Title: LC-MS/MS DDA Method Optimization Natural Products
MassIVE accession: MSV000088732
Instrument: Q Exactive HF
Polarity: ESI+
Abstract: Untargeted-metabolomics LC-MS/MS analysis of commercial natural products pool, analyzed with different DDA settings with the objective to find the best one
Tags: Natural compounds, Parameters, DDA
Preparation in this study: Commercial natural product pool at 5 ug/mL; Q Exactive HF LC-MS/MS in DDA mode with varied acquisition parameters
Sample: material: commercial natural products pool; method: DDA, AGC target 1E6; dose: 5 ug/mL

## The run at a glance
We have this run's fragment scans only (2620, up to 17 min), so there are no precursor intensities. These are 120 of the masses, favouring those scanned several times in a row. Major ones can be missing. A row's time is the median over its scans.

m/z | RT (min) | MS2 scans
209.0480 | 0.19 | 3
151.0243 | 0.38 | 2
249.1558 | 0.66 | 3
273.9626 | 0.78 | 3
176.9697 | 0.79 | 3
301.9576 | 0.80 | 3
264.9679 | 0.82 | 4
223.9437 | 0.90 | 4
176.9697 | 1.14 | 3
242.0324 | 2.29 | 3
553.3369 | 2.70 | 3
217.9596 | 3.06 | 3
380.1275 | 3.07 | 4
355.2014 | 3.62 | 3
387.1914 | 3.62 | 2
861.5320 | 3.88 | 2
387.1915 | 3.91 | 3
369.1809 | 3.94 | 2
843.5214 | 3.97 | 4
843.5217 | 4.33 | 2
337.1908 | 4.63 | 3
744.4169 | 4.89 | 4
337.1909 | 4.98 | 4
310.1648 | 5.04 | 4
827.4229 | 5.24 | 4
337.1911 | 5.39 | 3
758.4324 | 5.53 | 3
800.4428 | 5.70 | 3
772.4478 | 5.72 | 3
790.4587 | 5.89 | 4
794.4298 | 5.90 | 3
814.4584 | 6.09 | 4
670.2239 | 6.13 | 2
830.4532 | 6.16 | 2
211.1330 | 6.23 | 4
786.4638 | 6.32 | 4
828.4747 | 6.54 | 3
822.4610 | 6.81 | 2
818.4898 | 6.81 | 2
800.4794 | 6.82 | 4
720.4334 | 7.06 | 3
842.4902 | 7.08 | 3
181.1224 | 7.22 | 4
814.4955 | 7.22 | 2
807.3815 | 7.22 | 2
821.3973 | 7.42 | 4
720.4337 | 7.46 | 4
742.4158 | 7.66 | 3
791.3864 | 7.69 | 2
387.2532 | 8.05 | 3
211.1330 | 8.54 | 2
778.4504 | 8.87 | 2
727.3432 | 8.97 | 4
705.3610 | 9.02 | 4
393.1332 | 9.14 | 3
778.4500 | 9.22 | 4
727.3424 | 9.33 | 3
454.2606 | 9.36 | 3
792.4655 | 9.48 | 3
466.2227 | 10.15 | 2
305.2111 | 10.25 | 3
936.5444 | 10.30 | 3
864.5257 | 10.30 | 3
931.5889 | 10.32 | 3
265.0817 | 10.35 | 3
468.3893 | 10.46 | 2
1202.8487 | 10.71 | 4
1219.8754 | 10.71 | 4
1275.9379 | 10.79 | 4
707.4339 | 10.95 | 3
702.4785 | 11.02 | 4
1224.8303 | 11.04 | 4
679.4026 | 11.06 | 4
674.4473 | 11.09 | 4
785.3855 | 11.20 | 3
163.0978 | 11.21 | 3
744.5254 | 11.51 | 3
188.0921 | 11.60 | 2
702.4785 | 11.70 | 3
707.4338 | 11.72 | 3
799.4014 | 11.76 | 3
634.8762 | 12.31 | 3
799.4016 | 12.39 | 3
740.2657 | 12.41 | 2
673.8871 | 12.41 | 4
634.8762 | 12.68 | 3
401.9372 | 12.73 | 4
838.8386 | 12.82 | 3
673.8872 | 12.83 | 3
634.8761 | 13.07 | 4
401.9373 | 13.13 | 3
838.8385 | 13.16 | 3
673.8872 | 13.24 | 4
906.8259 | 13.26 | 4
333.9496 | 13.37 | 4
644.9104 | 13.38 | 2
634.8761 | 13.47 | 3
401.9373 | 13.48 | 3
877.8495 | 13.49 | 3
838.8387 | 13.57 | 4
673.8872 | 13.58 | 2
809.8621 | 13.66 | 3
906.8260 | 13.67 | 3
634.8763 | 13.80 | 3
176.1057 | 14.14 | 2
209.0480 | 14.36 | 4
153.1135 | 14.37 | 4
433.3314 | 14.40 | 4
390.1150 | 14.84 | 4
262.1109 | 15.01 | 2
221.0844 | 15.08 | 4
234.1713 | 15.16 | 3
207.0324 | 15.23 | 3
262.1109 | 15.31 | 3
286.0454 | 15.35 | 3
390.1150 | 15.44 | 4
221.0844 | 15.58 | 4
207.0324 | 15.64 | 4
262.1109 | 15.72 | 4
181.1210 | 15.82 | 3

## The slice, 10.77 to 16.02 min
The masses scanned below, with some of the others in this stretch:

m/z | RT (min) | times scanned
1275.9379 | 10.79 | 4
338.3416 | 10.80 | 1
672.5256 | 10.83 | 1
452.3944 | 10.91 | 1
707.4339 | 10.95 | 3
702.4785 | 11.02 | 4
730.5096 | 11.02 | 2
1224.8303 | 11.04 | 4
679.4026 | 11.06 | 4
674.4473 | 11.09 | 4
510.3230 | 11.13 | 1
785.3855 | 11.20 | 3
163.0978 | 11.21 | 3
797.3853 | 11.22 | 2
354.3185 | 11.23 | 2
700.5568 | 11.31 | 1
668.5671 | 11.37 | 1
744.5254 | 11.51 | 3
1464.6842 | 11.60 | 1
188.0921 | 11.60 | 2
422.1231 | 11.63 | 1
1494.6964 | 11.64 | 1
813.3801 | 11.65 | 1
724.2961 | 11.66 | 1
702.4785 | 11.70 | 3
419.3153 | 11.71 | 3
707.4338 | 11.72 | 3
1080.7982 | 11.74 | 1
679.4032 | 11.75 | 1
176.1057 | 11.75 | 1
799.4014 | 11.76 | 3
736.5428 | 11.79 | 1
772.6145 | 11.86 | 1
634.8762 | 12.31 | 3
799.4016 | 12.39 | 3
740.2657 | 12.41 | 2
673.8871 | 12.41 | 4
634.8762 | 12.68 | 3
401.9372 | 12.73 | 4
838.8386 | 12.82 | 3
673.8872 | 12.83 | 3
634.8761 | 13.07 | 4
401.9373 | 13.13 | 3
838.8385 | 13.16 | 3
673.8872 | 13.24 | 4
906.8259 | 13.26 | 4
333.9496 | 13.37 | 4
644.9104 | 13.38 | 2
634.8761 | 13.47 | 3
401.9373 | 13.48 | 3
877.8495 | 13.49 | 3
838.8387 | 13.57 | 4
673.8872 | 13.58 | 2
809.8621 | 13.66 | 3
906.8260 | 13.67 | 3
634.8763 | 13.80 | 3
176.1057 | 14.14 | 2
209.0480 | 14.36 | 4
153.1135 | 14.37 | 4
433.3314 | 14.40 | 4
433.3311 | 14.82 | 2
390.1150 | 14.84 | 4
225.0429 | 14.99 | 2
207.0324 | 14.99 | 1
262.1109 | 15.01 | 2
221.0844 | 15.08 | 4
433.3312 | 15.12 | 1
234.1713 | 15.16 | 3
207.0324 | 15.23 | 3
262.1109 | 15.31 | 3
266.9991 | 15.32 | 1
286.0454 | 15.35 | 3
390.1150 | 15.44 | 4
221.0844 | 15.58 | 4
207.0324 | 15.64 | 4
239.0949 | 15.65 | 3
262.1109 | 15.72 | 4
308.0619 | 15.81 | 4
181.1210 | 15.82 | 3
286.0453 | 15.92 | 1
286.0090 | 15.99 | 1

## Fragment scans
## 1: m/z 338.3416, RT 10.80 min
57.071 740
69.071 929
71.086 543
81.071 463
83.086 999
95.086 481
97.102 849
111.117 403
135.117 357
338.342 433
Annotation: C22H44NO+; most likely C22H43NO as [M+H]+. No structure assigned. (p = 0.94). Likely class: Fatty Acyls.
Assigned peaks:
338.342 C22H44NO+ (precursor)
135.117 C10H15+
111.117 C8H15+
97.102 C7H13+
95.086 C7H11+
83.086 C6H11+
81.071 C6H9+
71.086 C5H11+
69.071 C5H9+
57.071 C4H9+

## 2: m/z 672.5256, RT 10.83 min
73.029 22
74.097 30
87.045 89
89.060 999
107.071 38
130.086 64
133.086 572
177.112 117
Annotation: [M+NH4]+ of C34H70O11; probably CCCCCCCCCCCCCCOCCOCCOCCOCCOCCOCCOCCOCCOCCOCCO or a near isomer. (p = 0.73). Likely class: Organooxygen compounds.
Assigned peaks:
177.112 C8H17O4+
133.086 C6H13O3+
89.060 C4H9O2+
87.045 C4H7O2+

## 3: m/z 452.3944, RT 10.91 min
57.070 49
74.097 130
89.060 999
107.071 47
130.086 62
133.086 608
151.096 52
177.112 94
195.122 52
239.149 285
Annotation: [M+NH4]+ of C24H50O6; probably CCCCCCCCCCCCCCOCCOCCOCCOCCOCCO or a near isomer. (p = 0.74). Likely class: Organooxygen compounds.
Assigned peaks:
239.149 C10H23O6+
195.122 C8H19O5+
151.096 C6H15O4+
107.071 C4H11O3+
57.070 C4H9+

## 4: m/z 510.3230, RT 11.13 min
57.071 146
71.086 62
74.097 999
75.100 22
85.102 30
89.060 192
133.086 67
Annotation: Small ions: 133.086 C6H13O3+, 89.060 C4H9O2+, 74.097 C4H12N+. Often a marker: 89.060 (polyethylene glycol unit); isomers are possible.

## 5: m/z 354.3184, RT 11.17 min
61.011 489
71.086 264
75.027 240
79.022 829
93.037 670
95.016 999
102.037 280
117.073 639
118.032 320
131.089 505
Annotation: No annotation.

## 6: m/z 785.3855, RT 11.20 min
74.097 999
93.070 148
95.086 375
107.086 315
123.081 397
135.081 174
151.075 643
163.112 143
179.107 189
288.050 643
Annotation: Best ion formula, uncertain: C41H57N2O13+. (p = 0.71).
Assigned peaks:
288.050 C14H10NO6+
179.107 C11H15O2+
163.112 C11H15O+
151.075 C9H11O2+
135.081 C9H11O+
123.081 C8H11O+
107.086 C8H11+
95.086 C7H11+
93.070 C7H9+
74.097 C4H12N+

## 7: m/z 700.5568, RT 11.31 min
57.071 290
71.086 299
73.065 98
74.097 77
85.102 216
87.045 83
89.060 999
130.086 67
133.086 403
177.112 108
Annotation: [M+NH4]+ of C36H74O11; a weak lead is CCCCCCCCCCCCCCCCOCCOCCOCCOCCOCCOCCOCCOCCOCCOCCO or something close to it. (p = 0.51). Likely class: Organooxygen compounds.
Assigned peaks:
177.112 C8H17O4+
133.086 C6H13O3+
89.060 C4H9O2+
87.045 C4H7O2+
85.102 C6H13+
73.065 C4H9O+
71.086 C5H11+
57.071 C4H9+

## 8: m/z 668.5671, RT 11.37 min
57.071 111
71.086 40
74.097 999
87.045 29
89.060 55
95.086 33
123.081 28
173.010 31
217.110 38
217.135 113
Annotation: Small ions: 89.060 C4H9O2+, 74.097 C4H12N+.

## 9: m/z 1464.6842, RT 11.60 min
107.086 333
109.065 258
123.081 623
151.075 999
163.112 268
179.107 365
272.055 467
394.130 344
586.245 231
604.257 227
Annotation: Small ions: 163.112 C11H15O+, 123.081 C8H11O+, 109.065 C7H9O+, 107.086 C8H11+.

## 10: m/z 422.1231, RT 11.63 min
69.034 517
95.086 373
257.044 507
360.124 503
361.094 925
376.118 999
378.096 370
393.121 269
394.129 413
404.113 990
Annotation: Best ion formula, uncertain: C23H20NO7+. (p = 0.70).
Assigned peaks:
404.113 C23H18NO6+ (loss of H2O)
394.129 C22H20NO6+ (loss of CO)
393.121 C22H19NO6+•
376.118 C22H18NO5+ (loss of CH2O2)
361.094 C21H15NO5+•
360.124 C22H18NO4+ (loss of CH2O3)
257.044 C14H9O5+
95.086 C7H11+
69.034 C4H5O+

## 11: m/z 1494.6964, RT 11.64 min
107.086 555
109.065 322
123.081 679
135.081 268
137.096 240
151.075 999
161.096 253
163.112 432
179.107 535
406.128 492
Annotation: Small ions: 163.112 C11H15O+, 137.096 C9H13O+, 135.081 C9H11O+, 123.081 C8H11O+, 109.065 C7H9O+, 107.086 C8H11+.

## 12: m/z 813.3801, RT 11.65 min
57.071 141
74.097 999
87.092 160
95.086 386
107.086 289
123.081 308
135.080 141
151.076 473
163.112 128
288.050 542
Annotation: C42H57N2O14+; most likely C42H56N2O14 as [M+H]+. No structure assigned. (p = 0.92).
Chance of each structure for C42H56N2O14 [M+H]+:
COC1C=COC2(C)Oc3c(C)c(O)c4c(O)c(c(NC(=O)OCC(C)C)c(O)c4c3C2=O)NC(=O)C(C)=CC=CC(C)C(O)C(C)C(O)C(C)C(OC(C)=O)C1C 6%
CCCCOC(=O)Nc1c2c(O)c3c(O)c(C)c4c(c3c1O)C(=O)C(C)(OC=CC(OC)C(C)C(OC(C)=O)C(C)C(O)C(C)C(O)C(C)C=CC=C(C)C(=O)N2)O4 4%
CCN(CC)C(=O)Oc1c2c(O)c3c(O)c(C)c4c(c3c1O)C(=O)C(C)(OC=CC(OC)C(C)C(OC(C)=O)C(C)C(O)C(C)C(O)C(C)C=CC=C(C)C(=O)N2)O4 (in silico) 3%
CCOCCON=Cc1c2c(O)c3c(O)c(C)c4c(c3c1O)C(=O)C(C)(OC=CC(OC)C(C)C(OC(C)=O)C(C)C(O)C(C)C(O)C(C)C=CC=C(C)C(=O)N2)O4 3%
something else 84%
Assigned peaks:
288.050 C14H10NO6+
163.112 C11H15O+
151.076 C9H11O2+
135.080 C9H11O+
123.081 C8H11O+
107.086 C8H11+
95.086 C7H11+
87.092 C4H11N2+
74.097 C4H12N+
57.071 C4H9+

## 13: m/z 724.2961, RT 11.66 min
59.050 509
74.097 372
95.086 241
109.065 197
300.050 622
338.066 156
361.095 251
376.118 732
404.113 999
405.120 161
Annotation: C38H46NO13+; most likely C38H45NO13 as [M+H]+. No structure assigned. (p = 0.77). Likely class: Naphthofurans.
Chance of each structure for C38H45NO13 [M+H]+:
COC1C=COC2(C)Oc3c(C)c(O)c4c(c3C2=O)C(=O)C=C(NC(=O)C(C)=CC=CC(C)C(OC=O)C(C)C(O)C(C)C(OC(C)=O)C1C)C4=O 32%
C=C1C=CC=C(C)C(=O)Nc2c(C=O)c(O)c3c4c(c(C)c(O)c3c2O)OC(C)(OC=CC(OC)C(C)C(OC(C)=O)C(C)C(O)C(C)C1O)C4=O 16%
COC1C=COC2(C)Oc3c(C)c(O)c4c(c3C2=O)C(=O)C(=CO)C(=NC(=O)C(C)=CC=CC(C)C(O)C(C)C(O)C(C)C(OC(C)=O)C1C)C4=O 12%
COC1C=COC2(C)Oc3ccc4c(c3C2=O)C2(C=C(NC(=O)C(C)=CC=CC(C)C(O)C(C)C(O)C(C)C(OC(C)=O)C1C)C4=O)OCC(=O)O2 11%
something else 29%
Assigned peaks:
405.120 C20H21O9+
404.113 C23H18NO6+
376.118 C22H18NO5+
361.095 C21H15NO5+•
338.066 C18H12NO6+
300.050 C15H10NO6+
109.065 C7H9O+
95.086 C7H11+
74.097 C4H12N+
59.050 C3H7O+

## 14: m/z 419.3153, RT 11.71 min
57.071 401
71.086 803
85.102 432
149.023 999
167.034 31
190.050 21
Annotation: C26H43O4+; most likely C26H42O4 as [M+H]+. No structure assigned. (p = 0.99).
Assigned peaks:
149.023 C8H5O3+
85.102 C6H13+
71.086 C5H11+
57.071 C4H9+

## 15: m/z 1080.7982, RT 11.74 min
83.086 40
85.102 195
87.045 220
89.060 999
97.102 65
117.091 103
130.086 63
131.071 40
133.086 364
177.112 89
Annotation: C54H114NO19+; most likely C54H110O19 as [M+NH4]+. No structure assigned. (p = 0.88). Likely class: Organooxygen compounds.
Chance of each structure for C54H110O19 [M+NH4]+:
CCCCCCCCCCCCCCCCCCOCCOCCOCCOCCOCCOCCOCCOCCOCCOCCOCCOCCOCCOCCOCCOCCOCCOCCO 48%
something else 52%
Assigned peaks:
177.112 C8H17O4+
133.086 C6H13O3+
117.091 C6H13O2+
97.102 C7H13+
89.060 C4H9O2+
87.045 C4H7O2+
85.102 C6H13+

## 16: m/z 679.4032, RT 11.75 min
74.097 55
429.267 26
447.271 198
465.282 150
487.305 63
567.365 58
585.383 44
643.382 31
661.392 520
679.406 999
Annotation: [M+Na]+ of C35H60O11; a weak lead is Monensin B, COC(C(C)C(=O)O)C(C)C1OC2(CCC(C)(C3CCC(C)(C4OC(C5OC(O)(CO)C(C)CC5C)CC4C)O3)O2)CC(O)C1C or something close to it. (p = 0.52). Likely class: Fatty Acyls.
Chance of each structure for C35H60O11 [M+Na]+:
Monensin B, COC(C(C)C(=O)O)C(C)C1OC2(CCC(C)(C3CCC(C)(C4OC(C5OC(O)(CO)C(C)CC5C)CC4C)O3)O2)CC(O)C1C 43%
something else 57%
Assigned peaks:
679.406 C35H60NaO11+ (precursor)
661.392 C35H58NaO10+ (loss of H2O)
487.305 C27H44NaO6+
465.282 C24H42NaO7+
447.271 C24H40NaO6+

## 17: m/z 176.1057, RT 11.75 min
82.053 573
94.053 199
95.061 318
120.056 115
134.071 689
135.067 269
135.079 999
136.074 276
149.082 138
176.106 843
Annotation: Small ions: 135.067 C6H7N4+, 134.071 C7H8N3+, 120.056 C6H6N3+.

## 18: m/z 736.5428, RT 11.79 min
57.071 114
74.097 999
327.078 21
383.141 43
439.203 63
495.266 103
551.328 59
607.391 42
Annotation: Ranked ion formulas (unconfirmed): C46H75NO4P+, score 0.15. Small ions: 74.097 C4H12N+.

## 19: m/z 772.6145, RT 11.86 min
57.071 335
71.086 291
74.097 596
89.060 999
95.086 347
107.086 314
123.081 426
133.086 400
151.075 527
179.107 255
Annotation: Best ion formula, uncertain: C40H86NO12+. (p = 0.56).
Assigned peaks:
179.107 C11H15O2+
151.075 C9H11O2+
133.086 C6H13O3+
123.081 C8H11O+
107.086 C8H11+
95.086 C7H11+
89.060 C4H9O2+
71.086 C5H11+
57.071 C4H9+

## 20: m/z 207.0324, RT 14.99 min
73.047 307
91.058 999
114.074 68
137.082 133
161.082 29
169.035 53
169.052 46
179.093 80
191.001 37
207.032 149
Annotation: Likely metal adduct ion. (p = 0.89)

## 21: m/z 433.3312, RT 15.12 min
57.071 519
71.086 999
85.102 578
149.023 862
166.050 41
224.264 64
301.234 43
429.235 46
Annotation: C27H45O4+; most likely C27H44O4 as [M+H]+. No structure assigned. (p = 0.92). Likely class: Benzene and substituted derivatives.
Chance of each structure for C27H44O4 [M+H]+:
CC(C)CCCCCCCOC(=O)c1ccccc1C(=O)OCCCCCCC(C)C 14%
2-O-decyl 1-O-nonyl benzene-1,2-dicarboxylate, CCCCCCCCCCOC(=O)c1ccccc1C(=O)OCCCCCCCCC 9%
something else 77%
Assigned peaks:
149.023 C8H5O3+
85.102 C6H13+
71.086 C5H11+
57.071 C4H9+

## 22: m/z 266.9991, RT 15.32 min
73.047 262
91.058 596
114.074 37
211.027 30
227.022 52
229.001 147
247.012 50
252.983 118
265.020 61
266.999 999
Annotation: Likely metal adduct ion. (p = 0.59)

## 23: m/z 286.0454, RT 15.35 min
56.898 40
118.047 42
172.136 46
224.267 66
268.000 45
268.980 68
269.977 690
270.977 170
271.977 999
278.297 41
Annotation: Likely inorganic or metal-containing ion. A better scan would help confirm this. (p = 0.78)

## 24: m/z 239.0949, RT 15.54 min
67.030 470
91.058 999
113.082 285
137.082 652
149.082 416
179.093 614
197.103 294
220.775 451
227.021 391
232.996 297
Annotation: Small ions: 149.082 C7H9N4+, 137.082 C6H9N4+, 113.082 C4H9N4+.

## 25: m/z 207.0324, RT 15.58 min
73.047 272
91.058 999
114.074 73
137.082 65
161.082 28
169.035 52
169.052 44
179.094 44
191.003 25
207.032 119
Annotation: Likely metal adduct ion. (p = 0.89)

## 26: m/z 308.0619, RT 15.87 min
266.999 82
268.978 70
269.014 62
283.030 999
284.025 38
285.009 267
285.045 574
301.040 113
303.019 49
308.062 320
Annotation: Likely metal adduct ion. (p = 0.62)

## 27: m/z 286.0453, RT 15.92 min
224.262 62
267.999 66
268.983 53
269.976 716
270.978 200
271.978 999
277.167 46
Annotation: Likely inorganic or metal-containing ion. A better scan would help confirm this. (p = 0.78)

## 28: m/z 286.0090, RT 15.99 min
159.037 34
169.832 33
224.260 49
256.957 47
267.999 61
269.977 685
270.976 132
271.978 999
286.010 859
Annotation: Likely inorganic or metal-containing ion. A better scan would help confirm this. (p = 0.78)

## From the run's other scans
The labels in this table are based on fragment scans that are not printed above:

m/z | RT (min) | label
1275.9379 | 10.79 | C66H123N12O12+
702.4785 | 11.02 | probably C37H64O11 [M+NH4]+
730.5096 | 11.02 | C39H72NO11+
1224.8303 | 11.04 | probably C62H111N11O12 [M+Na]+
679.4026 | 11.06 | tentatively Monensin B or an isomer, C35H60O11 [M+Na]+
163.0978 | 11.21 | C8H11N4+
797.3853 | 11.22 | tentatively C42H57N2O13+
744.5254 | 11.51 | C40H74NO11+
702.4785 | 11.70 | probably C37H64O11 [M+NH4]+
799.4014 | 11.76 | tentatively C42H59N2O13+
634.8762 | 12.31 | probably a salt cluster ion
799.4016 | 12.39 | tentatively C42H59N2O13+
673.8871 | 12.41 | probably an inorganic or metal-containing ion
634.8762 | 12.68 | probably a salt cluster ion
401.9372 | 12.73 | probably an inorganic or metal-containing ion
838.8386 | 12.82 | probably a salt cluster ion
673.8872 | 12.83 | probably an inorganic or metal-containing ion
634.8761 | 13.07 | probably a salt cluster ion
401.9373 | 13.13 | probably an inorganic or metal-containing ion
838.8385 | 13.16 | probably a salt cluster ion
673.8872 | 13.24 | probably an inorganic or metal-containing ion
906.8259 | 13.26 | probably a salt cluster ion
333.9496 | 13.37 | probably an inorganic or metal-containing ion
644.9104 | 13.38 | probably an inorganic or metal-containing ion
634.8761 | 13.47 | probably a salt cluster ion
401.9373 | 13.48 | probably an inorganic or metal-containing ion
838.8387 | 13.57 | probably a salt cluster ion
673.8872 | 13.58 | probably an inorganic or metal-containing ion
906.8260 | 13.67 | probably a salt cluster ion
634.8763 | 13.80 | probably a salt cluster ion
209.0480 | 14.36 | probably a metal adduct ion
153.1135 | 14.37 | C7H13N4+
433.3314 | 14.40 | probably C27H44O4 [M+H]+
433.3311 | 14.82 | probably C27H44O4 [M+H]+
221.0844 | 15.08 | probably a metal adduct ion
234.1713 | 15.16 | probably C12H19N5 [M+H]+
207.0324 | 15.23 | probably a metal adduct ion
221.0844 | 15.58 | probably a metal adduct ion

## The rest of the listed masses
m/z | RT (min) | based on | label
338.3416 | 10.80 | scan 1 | probably C22H43NO [M+H]+
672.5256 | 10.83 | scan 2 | likely CCCCCCCCCCCCCCOCCOCCOCCOCCOCCOCCOCCOCCOCCOCCO or an isomer, C34H70O11 [M+NH4]+, usually a lab contaminant
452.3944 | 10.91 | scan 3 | likely CCCCCCCCCCCCCCOCCOCCOCCOCCOCCO or an isomer, C24H50O6 [M+NH4]+, usually a lab contaminant
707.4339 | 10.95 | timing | probably [M+Na]+ of the molecule that gives 702.4785 (C37H64O11)
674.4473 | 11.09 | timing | probably [M+NH4]+ of the molecule that gives 679.4026 (tentatively Monensin B or an isomer)
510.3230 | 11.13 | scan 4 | unknown
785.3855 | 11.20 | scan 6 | tentatively C41H57N2O13+
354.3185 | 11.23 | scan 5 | unknown
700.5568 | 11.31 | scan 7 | tentatively CCCCCCCCCCCCCCCCOCCOCCOCCOCCOCCOCCOCCOCCOCCOCCO or an isomer, C36H74O11 [M+NH4]+, usually a lab contaminant
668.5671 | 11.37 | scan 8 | unknown
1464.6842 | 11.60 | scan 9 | unknown
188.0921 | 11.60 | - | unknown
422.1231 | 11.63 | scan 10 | tentatively C23H20NO7+
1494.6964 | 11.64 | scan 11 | unknown
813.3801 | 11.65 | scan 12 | probably C42H56N2O14 [M+H]+
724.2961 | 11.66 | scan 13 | probably C38H45NO13 [M+H]+
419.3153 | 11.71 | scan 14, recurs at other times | probably C26H42O4 [M+H]+ (perhaps background, or a peak's tail)
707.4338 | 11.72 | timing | probably [M+Na]+ of the molecule that gives 702.4785 (C37H64O11)
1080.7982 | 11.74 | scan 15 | probably C54H110O19 [M+NH4]+
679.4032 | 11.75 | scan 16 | tentatively Monensin B or an isomer, C35H60O11 [M+Na]+
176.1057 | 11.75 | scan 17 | unknown
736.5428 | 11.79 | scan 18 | unknown
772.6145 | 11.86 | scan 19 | tentatively C40H86NO12+, in a PEG-type series, so probably a contaminant
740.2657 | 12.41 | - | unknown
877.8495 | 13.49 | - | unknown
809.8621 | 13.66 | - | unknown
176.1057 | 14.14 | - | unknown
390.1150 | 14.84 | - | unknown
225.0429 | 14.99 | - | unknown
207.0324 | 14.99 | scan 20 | probably a metal adduct ion
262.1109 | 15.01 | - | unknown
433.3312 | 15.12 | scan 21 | probably C27H44O4 [M+H]+
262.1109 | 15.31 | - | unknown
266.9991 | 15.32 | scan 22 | probably a metal adduct ion
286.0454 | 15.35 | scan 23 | probably an inorganic or metal-containing ion
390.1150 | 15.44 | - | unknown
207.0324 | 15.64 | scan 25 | probably a metal adduct ion
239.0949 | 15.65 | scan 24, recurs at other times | unknown (perhaps background, or a peak's tail)
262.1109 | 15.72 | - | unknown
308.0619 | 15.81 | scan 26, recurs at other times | probably a metal adduct ion (perhaps background, or a peak's tail)
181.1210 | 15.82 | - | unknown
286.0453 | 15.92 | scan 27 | probably an inorganic or metal-containing ion
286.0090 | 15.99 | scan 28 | probably an inorganic or metal-containing ion

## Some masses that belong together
- At 11.02 min, 2 masses probably come from one molecule, C37H64O11: 702.4785 [M+NH4]+ and 707.4339 [M+Na]+.
- At 11.06 min, 2 masses probably come from one molecule, tentatively Monensin B or an isomer (C35H60O11): 679.4026 [M+Na]+ and 674.4473 [M+NH4]+.
- At 11.70 min, 2 masses probably come from one molecule, C37H64O11: 702.4785 [M+NH4]+ and 707.4338 [M+Na]+.